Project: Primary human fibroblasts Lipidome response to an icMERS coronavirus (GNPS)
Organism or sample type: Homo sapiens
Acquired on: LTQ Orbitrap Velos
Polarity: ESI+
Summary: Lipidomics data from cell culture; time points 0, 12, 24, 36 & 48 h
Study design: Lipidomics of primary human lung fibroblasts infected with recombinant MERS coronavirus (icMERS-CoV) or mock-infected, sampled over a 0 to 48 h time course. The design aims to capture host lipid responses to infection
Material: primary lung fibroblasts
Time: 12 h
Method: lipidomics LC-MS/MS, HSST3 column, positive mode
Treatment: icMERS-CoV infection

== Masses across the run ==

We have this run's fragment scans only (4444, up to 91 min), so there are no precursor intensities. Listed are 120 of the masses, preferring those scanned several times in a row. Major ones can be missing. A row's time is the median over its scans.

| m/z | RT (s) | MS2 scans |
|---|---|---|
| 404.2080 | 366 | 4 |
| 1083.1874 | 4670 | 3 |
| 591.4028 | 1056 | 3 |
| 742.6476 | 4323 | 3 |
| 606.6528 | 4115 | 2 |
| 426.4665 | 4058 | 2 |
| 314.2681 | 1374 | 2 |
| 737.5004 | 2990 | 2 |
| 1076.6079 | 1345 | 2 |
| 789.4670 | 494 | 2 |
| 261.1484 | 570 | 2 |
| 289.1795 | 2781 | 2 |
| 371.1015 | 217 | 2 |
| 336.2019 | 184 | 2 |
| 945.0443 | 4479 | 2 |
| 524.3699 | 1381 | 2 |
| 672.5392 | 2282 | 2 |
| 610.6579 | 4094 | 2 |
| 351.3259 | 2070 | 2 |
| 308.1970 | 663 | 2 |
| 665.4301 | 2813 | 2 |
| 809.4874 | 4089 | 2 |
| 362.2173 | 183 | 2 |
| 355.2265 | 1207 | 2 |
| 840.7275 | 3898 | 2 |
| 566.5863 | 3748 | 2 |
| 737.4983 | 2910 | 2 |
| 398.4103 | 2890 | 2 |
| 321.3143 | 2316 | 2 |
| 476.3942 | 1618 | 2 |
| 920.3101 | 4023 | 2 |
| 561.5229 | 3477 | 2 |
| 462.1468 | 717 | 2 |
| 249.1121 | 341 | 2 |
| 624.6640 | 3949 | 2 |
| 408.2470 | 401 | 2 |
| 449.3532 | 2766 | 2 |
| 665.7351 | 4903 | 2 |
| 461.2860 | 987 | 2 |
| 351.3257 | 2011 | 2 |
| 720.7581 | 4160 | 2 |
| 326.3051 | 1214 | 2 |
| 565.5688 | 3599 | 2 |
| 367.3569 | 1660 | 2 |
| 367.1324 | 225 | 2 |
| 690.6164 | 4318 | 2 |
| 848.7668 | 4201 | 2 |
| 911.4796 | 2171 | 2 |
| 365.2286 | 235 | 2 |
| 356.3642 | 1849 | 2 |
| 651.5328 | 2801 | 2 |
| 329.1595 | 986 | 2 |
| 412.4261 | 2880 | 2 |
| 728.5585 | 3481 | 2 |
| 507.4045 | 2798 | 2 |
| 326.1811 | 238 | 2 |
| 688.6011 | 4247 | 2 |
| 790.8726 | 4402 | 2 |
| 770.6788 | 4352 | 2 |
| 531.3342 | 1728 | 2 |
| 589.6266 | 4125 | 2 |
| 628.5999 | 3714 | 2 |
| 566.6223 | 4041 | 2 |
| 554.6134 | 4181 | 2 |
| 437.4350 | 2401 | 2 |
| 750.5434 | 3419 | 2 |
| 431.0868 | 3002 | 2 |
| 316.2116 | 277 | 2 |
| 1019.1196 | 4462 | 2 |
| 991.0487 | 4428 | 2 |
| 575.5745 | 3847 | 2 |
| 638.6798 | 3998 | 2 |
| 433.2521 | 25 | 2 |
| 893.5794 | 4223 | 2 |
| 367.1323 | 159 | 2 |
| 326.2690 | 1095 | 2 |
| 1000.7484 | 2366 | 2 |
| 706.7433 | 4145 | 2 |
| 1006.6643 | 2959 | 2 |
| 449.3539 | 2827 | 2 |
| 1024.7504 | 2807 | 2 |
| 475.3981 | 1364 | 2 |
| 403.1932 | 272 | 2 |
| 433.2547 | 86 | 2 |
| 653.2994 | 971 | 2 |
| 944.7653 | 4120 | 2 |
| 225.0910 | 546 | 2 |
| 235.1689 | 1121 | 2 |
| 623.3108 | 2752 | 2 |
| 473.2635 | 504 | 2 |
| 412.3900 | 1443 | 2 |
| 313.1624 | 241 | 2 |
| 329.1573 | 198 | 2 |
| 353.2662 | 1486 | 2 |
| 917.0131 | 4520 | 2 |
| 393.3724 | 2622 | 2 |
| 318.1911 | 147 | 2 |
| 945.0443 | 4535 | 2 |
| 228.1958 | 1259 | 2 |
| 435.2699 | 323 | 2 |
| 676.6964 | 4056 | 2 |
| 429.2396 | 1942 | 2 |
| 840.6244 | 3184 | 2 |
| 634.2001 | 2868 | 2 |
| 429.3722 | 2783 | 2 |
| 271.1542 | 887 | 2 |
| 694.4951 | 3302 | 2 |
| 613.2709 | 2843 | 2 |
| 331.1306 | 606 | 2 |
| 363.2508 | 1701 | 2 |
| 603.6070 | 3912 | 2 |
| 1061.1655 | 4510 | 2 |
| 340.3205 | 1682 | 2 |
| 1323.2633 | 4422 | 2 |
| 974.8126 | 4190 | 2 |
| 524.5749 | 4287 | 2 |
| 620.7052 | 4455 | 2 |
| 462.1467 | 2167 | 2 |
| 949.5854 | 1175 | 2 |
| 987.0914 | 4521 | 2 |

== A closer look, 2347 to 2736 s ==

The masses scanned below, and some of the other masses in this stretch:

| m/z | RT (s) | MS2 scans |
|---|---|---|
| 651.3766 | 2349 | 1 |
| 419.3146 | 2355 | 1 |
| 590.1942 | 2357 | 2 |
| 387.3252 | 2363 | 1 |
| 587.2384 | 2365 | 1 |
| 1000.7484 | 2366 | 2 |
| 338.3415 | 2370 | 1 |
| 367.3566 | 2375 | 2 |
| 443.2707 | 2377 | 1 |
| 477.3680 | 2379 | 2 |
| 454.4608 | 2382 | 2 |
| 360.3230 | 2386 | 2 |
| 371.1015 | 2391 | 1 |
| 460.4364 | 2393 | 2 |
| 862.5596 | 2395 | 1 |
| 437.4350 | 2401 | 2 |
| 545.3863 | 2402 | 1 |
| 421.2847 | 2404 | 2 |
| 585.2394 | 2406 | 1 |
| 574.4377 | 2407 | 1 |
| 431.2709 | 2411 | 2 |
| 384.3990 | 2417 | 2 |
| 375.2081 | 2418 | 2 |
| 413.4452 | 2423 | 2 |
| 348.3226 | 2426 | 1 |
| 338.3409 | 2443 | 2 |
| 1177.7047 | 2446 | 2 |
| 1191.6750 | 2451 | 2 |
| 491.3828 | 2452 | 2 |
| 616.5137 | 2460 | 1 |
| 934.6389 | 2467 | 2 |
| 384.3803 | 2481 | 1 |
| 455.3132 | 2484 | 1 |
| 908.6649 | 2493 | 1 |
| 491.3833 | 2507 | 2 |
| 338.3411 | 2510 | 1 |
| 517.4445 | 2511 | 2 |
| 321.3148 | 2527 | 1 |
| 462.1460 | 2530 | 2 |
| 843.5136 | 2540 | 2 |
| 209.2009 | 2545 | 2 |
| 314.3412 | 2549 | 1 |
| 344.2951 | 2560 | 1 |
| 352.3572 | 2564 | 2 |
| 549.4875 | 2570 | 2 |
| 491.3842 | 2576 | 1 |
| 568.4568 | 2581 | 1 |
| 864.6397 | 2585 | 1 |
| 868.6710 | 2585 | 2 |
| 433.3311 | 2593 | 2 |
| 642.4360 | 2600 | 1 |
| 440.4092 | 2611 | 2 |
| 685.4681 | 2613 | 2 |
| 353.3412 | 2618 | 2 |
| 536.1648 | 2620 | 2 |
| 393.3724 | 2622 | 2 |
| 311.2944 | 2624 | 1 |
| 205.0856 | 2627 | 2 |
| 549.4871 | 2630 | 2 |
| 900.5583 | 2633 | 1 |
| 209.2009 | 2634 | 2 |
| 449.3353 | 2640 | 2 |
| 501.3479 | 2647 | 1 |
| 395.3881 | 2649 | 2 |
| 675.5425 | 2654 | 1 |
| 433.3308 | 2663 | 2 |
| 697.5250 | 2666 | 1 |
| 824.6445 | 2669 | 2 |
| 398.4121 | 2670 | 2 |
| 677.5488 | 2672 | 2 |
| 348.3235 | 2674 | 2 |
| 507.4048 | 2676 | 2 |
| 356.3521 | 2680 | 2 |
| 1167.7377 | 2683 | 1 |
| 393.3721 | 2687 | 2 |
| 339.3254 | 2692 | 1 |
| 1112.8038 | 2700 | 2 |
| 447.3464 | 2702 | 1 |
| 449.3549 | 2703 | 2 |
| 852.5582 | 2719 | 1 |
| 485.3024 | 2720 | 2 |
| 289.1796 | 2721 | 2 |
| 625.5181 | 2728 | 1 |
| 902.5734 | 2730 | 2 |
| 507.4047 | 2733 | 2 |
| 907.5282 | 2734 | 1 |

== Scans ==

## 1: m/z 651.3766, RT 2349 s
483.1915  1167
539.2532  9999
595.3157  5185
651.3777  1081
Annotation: Formula candidates: C39H56O6P+, score 0.13. Losses from the precursor: C4H8 to 595.3157.

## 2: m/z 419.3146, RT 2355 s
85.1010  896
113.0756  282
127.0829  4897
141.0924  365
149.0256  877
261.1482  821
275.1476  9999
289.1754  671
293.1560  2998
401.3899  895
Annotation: Ion formula C26H43O4+; adduct and structure open. A better scan would help confirm this. Some main peaks are unassigned, so the spectrum may be mixed.

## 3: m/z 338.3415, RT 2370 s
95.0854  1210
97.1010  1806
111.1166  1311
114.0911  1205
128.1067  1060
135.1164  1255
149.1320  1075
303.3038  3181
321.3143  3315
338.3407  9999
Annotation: Likely formula C22H43NO ([M+H]+, ion C22H44NO+).
Peak assignments:
  338.3407: C22H44NO+ (precursor)
  321.3143: C22H41O+ (loss of NH3)
  303.3038: C22H39+ (loss of H2O + NH3)
  149.1320: C11H17+
  135.1164: C10H15+
  128.1067: C7H14NO+
  114.0911: C6H12NO+
  111.1166: C8H15+
  97.1010: C7H13+
  95.0854: C7H11+

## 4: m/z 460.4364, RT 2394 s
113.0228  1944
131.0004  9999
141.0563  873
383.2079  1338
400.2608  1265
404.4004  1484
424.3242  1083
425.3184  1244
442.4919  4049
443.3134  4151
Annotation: Low-mass fragments fit 113.0228 C5H5O3+.

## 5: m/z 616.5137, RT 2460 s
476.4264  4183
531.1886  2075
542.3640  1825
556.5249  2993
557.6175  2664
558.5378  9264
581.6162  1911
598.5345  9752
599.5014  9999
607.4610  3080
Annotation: Ion formula probably C35H70NO7+. Some main peaks are unassigned, so the spectrum may be mixed.

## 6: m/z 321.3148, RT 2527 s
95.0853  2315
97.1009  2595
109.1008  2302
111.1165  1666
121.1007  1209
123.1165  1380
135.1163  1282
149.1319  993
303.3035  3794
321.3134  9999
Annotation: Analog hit: Lactobacillic acid | CCCCCCC1CC1CCCCCCCCCC(=O)O | [M+H-H2O]+ | delta +42.0470 | +C3H6. (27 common, 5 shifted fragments) Ion formula C22H41O+.
Peak assignments:
  321.3134: C22H41O+ (precursor)
  303.3035: C22H39+ (loss of H2O)
  149.1319: C11H17+ (loss of C11H24O)
  135.1163: C10H15+ (loss of C12H26O)
  123.1165: C9H15+ (loss of C13H26O)
  121.1007: C9H13+
  111.1165: C8H15+
  109.1008: C8H13+
  97.1009: C7H13+
  95.0853: C7H11+

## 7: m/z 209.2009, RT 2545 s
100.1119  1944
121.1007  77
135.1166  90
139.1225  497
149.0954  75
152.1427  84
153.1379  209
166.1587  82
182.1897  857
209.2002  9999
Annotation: Likely formula C13H24N2 ([M+H]+, ion C13H25N2+).
Peak assignments:
  209.2002: C13H25N2+ (precursor)
  182.1897: C12H24N+ (loss of HCN)
  166.1587: C11H20N+ (loss of C2H5N)
  153.1379: C9H17N2+ (loss of C4H8)
  152.1427: C10H18N+ (loss of C3H7N)
  139.1225: C8H15N2+ (loss of C5H10)
  135.1166: C10H15+ (loss of C3H10N2)
  100.1119: C6H14N+ (loss of C7H11N)

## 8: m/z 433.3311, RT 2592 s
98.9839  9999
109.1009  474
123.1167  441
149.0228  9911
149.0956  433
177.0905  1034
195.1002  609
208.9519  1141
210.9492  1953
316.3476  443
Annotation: Ion formula probably C27H45O4+. Some main peaks are unassigned, so the spectrum may be mixed.

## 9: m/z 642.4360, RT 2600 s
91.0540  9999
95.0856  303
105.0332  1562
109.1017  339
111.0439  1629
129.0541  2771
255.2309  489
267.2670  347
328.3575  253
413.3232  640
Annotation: Likely formula C38H56O7 ([M+NH4]+, ion C38H60NO7+).
Chance of each structure for C38H56O7 [M+NH4]+:
  CCCCCCCCCCCCCCCCCC(=O)OCC(O)C1OC(c2ccccc2)OC2COC(c3ccccc3)OC21 (0.07)
  CC(C)CCCCCCCCCCCCCCC(=O)OCC(O)C1OC(c2ccccc2)OC2COC(c3ccccc3)OC21 (0.04)
  none of these (0.89)
Peak assignments:
  413.3232: C24H45O5+
  255.2309: C16H31O2+
  129.0541: C6H9O3+
  111.0439: C6H7O2+
  105.0332: C7H5O+
  91.0540: C7H7+

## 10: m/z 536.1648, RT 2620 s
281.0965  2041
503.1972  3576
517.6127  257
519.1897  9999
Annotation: Reads as siloxane background ion. A better scan would help confirm this.

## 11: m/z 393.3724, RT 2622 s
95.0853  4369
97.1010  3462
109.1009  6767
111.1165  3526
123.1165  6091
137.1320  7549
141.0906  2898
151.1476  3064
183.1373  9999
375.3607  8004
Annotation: Ion formula probably C26H49O2+.
Peak assignments:
  375.3607: C26H47O+ (loss of H2O)
  183.1373: C11H19O2+
  151.1476: C11H19+
  141.0906: C8H13O2+
  137.1320: C10H17+
  123.1165: C9H15+
  111.1165: C8H15+
  109.1009: C8H13+
  97.1010: C7H13+
  95.0853: C7H11+

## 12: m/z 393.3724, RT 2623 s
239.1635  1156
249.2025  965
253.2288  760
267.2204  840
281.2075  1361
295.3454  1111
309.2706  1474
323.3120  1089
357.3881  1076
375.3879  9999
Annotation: Ion formula probably C26H49O2+. A better scan would help confirm this. Some main peaks are unassigned, so the spectrum may be mixed.

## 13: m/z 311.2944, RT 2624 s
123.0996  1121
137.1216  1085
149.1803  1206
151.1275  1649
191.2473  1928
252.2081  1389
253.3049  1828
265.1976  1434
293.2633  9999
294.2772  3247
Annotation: Ion formula probably C20H39O2+.

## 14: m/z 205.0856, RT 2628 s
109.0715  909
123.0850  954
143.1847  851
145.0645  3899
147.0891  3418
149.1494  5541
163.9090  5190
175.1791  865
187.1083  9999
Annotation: Ion formula C12H13O3+; adduct and structure open. A better scan would help confirm this. Some main peaks are unassigned, so the spectrum may be mixed.

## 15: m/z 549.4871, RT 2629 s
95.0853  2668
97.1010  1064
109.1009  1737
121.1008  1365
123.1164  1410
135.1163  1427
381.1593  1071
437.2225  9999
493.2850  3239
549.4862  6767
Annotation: Ion formula C35H65O4+; adduct and structure open. A better scan would help confirm this.

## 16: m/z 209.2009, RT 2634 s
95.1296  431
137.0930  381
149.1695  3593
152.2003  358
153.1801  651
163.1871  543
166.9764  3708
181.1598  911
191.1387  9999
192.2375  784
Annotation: Ion formula C13H25N2+; adduct and structure open. A better scan would help confirm this. Some main peaks are unassigned, so the spectrum may be mixed.

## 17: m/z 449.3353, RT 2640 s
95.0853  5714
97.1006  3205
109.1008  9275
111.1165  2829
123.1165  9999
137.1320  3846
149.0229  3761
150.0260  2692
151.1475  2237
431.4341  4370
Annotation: Formula candidates: C26H45N2O4+, score 0.17. Low-mass fragments fit 151.1475 C11H19+, 137.1320 C10H17+, 123.1165 C9H15+, 111.1165 C8H15+, 109.1008 C8H13+, 97.1006 C7H13+, 95.0853 C7H11+.

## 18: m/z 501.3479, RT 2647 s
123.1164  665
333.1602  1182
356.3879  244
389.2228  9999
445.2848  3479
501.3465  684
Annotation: Likely formula C31H49O3P ([M+H]+, ion C31H50O3P+).
Peak assignments:
  501.3465: C31H50O3P+ (precursor)
  445.2848: C27H42O3P+ (loss of C4H8)
  389.2228: C23H34O3P+ (loss of C8H16)
  333.1602: C19H26O3P+ (loss of C12H24)
  123.1164: C9H15+

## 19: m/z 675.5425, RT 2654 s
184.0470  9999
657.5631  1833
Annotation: Ion formula probably C37H76N2O6P+.

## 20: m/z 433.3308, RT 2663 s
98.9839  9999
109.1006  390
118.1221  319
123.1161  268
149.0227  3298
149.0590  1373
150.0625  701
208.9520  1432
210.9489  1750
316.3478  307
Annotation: Ion formula probably C27H45O4+. Some main peaks are unassigned, so the spectrum may be mixed.

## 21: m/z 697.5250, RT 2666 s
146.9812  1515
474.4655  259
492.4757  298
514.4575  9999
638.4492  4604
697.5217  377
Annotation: Lipid SM 32:1;O2 (C37H75N2O6P, [M+Na]+); chains and positions are not fixed.
Peak assignments:
  697.5217: C37H75N2NaO6P+ (precursor)
  638.4492: C34H66NNaO6P+ (loss of C3H9N)
  146.9812: C2H5NaO4P+

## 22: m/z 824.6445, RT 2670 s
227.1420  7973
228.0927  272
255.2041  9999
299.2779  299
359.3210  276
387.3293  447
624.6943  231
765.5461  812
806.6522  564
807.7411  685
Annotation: Ion formula C44H90NO12+; adduct and structure open. A better scan would help confirm this. Some main peaks are unassigned, so the spectrum may be mixed.

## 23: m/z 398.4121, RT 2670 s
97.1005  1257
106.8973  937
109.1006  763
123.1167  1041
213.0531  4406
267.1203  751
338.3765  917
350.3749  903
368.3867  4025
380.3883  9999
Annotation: Low-mass fragments fit 123.1167 C9H15+, 109.1006 C8H13+, 97.1005 C7H13+.

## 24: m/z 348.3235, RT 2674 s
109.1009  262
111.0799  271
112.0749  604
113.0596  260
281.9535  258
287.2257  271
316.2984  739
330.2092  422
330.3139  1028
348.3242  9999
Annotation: Formula candidates: C23H42NO+, score 0.73. Top candidate: [M+H]+ of C23H41NO. Under C23H42NO+: assigned product ions: 330.3139 C23H40N+, 316.2984 C22H38N+, 112.0749 C6H10NO+, 111.0799 C7H11O+, 109.1009 C8H13+. Losses from the precursor: H2O to 330.3139, CH4O to 316.2984.

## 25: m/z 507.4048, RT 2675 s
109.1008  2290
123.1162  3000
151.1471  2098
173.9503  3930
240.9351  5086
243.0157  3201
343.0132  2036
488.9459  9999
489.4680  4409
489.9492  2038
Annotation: Low-mass fragments fit 151.1471 C11H19+, 123.1162 C9H15+, 109.1008 C8H13+.

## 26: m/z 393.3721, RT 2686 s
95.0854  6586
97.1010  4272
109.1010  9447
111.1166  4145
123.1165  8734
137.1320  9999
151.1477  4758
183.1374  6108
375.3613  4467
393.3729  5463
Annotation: Ion formula probably C26H49O2+.
Peak assignments:
  393.3729: C26H49O2+ (precursor)
  375.3613: C26H47O+ (loss of H2O)
  183.1374: C11H19O2+
  151.1477: C11H19+
  137.1320: C10H17+
  123.1165: C9H15+
  111.1166: C8H15+
  109.1010: C8H13+
  97.1010: C7H13+
  95.0854: C7H11+

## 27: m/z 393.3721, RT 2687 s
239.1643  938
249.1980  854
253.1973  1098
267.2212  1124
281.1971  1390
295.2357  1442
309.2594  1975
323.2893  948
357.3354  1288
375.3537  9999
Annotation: Ion formula probably C26H49O2+. Some main peaks are unassigned, so the spectrum may be mixed.

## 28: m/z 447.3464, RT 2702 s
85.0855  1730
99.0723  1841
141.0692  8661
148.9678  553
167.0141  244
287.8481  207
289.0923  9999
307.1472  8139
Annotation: Ion formula probably C28H47O4+. Some main peaks are unassigned, so the spectrum may be mixed.

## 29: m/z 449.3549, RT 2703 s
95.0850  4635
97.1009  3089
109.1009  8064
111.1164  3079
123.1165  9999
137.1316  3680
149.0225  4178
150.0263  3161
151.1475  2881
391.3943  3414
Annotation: Low-mass fragments fit 151.1475 C11H19+, 137.1316 C10H17+, 123.1165 C9H15+, 111.1164 C8H15+, 109.1009 C8H13+, 97.1009 C7H13+, 95.0850 C7H11+.

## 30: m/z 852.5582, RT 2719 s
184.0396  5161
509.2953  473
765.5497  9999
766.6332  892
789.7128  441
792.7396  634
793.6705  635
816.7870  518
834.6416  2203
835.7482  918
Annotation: Ion formula probably C43H83NO13P+.
Peak assignments:
  184.0396: C11H6NO2+

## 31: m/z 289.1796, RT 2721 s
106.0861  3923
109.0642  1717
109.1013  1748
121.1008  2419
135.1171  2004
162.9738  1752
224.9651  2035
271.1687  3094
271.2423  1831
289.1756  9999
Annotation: Ion formula C18H25O3+; adduct and structure open.

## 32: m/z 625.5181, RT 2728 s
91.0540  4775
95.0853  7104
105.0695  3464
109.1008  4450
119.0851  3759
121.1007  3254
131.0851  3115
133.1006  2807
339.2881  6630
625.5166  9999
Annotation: Likely formula C41H70O5 ([M+H-H2O]+, ion C41H69O4+).
Peak assignments:
  625.5166: C41H69O4+ (precursor)
  339.2881: C21H39O3+
  133.1006: C10H13+
  131.0851: C10H11+
  121.1007: C9H13+
  119.0851: C9H11+
  109.1008: C8H13+
  105.0695: C8H9+
  95.0853: C7H11+
  91.0540: C7H7+

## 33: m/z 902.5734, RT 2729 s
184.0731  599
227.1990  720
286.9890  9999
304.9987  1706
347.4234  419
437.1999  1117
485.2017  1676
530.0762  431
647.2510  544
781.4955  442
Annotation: Tentatively the lipid PI 38:5 (C47H81O13P, [M+NH4]+). A better scan would help confirm this.
Peak assignments:
  227.1990: C14H27O2+
  184.0731: C5H15NO4P+

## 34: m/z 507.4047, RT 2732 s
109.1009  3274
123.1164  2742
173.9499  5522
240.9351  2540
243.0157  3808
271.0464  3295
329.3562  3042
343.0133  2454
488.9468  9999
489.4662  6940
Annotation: Ion formula probably C29H56NaO5+.

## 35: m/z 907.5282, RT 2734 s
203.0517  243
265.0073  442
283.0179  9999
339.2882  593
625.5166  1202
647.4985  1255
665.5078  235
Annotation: Elutes with scan 33, and together they fit one molecule, C47H81O13P, as [M+NH4]+ there and [M+Na]+ here. So this ion is probably C47H81NaO13P+.
Peak assignments:
  283.0179: C6H13NaO9P+
  265.0073: C6H11NaO8P+

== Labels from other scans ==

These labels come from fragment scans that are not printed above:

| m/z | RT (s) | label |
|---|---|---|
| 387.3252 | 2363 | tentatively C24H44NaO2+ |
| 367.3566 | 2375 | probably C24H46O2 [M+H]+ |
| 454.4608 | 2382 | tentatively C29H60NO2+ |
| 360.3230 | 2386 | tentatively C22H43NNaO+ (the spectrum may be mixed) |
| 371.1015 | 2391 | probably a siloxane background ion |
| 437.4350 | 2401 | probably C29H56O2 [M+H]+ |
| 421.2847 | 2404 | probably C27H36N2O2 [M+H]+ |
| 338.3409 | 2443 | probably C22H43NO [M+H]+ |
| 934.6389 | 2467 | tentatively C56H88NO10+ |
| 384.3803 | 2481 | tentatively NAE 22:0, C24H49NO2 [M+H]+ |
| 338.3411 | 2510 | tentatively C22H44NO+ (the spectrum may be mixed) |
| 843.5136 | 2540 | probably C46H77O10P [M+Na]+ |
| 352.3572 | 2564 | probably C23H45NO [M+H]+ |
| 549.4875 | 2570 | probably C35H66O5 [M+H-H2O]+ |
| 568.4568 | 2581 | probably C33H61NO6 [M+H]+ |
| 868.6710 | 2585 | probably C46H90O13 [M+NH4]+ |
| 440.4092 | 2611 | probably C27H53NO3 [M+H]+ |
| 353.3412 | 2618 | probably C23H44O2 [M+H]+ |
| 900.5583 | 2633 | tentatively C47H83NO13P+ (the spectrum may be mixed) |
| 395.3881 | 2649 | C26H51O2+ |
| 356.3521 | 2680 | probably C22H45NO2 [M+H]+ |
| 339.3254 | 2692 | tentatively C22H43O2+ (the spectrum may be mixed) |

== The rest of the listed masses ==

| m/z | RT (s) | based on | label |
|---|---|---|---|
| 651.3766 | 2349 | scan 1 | unknown |
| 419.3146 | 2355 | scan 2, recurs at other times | probably C26H43O4+ (the spectrum may be mixed) (perhaps background, or a peak's tail) |
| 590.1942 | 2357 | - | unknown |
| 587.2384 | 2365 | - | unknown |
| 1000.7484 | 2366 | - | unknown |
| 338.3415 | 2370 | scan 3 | probably C22H43NO [M+H]+ |
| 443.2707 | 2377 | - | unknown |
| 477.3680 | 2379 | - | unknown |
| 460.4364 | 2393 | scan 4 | unknown |
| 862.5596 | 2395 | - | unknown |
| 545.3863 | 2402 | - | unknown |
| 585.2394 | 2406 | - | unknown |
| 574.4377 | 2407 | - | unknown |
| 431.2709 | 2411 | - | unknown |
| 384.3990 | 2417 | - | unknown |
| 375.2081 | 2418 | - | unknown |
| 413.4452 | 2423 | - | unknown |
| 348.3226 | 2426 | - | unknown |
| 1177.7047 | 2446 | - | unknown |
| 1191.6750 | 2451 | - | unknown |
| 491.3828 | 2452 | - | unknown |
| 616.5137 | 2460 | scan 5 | tentatively C35H70NO7+ (the spectrum may be mixed) |
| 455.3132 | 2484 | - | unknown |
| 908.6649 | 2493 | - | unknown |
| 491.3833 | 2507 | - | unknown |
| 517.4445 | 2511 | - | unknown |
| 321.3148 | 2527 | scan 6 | C22H41O+ |
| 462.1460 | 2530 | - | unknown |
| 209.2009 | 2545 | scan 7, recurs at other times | probably C13H24N2 [M+H]+ (perhaps background, or a peak's tail) |
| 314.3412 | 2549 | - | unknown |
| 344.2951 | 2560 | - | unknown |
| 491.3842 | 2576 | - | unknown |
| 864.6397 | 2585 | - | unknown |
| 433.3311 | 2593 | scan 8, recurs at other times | tentatively C27H45O4+ (the spectrum may be mixed) (perhaps background, or a peak's tail) |
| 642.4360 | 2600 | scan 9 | probably C38H56O7 [M+NH4]+ |
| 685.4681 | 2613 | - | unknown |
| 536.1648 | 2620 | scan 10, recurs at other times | probably a siloxane background ion (perhaps background, or a peak's tail) |
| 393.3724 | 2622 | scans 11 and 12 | tentatively C26H49O2+ |
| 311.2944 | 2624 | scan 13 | tentatively C20H39O2+ |
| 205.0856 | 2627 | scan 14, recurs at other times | probably C12H13O3+ (the spectrum may be mixed) (perhaps background, or a peak's tail) |
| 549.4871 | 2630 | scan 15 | probably C35H65O4+ |
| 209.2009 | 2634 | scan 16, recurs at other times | probably C13H25N2+ (the spectrum may be mixed) (perhaps background, or a peak's tail) |
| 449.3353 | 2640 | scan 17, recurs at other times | unknown (perhaps background, or a peak's tail) |
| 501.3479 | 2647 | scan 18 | probably C31H49O3P [M+H]+ |
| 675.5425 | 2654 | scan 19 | tentatively C37H76N2O6P+ |
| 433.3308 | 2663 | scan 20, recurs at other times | tentatively C27H45O4+ (the spectrum may be mixed) (perhaps background, or a peak's tail) |
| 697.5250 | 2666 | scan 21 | SM 32:1;O2, C37H75N2O6P [M+Na]+ |
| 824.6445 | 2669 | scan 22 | probably C44H90NO12+ (the spectrum may be mixed) |
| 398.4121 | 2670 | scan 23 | unknown |
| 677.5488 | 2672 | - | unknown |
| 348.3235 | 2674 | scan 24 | unknown |
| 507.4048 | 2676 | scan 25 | unknown |
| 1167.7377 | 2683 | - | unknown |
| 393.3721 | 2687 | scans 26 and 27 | tentatively C26H49O2+ |
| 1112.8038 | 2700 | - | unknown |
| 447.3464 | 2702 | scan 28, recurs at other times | tentatively C28H47O4+ (the spectrum may be mixed) (perhaps background, or a peak's tail) |
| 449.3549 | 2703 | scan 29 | unknown |
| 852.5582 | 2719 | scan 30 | tentatively C43H83NO13P+ |
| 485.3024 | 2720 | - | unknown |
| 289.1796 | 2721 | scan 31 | probably C18H25O3+ |
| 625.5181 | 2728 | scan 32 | probably C41H70O5 [M+H-H2O]+ |
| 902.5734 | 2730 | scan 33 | tentatively PI 38:5, C47H81O13P [M+NH4]+ |
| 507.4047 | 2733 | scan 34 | tentatively C29H56NaO5+ |
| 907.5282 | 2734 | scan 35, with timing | probably [M+Na]+ of the molecule that gives 902.5734 (tentatively PI 38:5) |

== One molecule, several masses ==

- At 2730 s, 2 masses probably come from one molecule, tentatively PI 38:5 (C47H81O13P): 902.5734 [M+NH4]+ and 907.5282 [M+Na]+.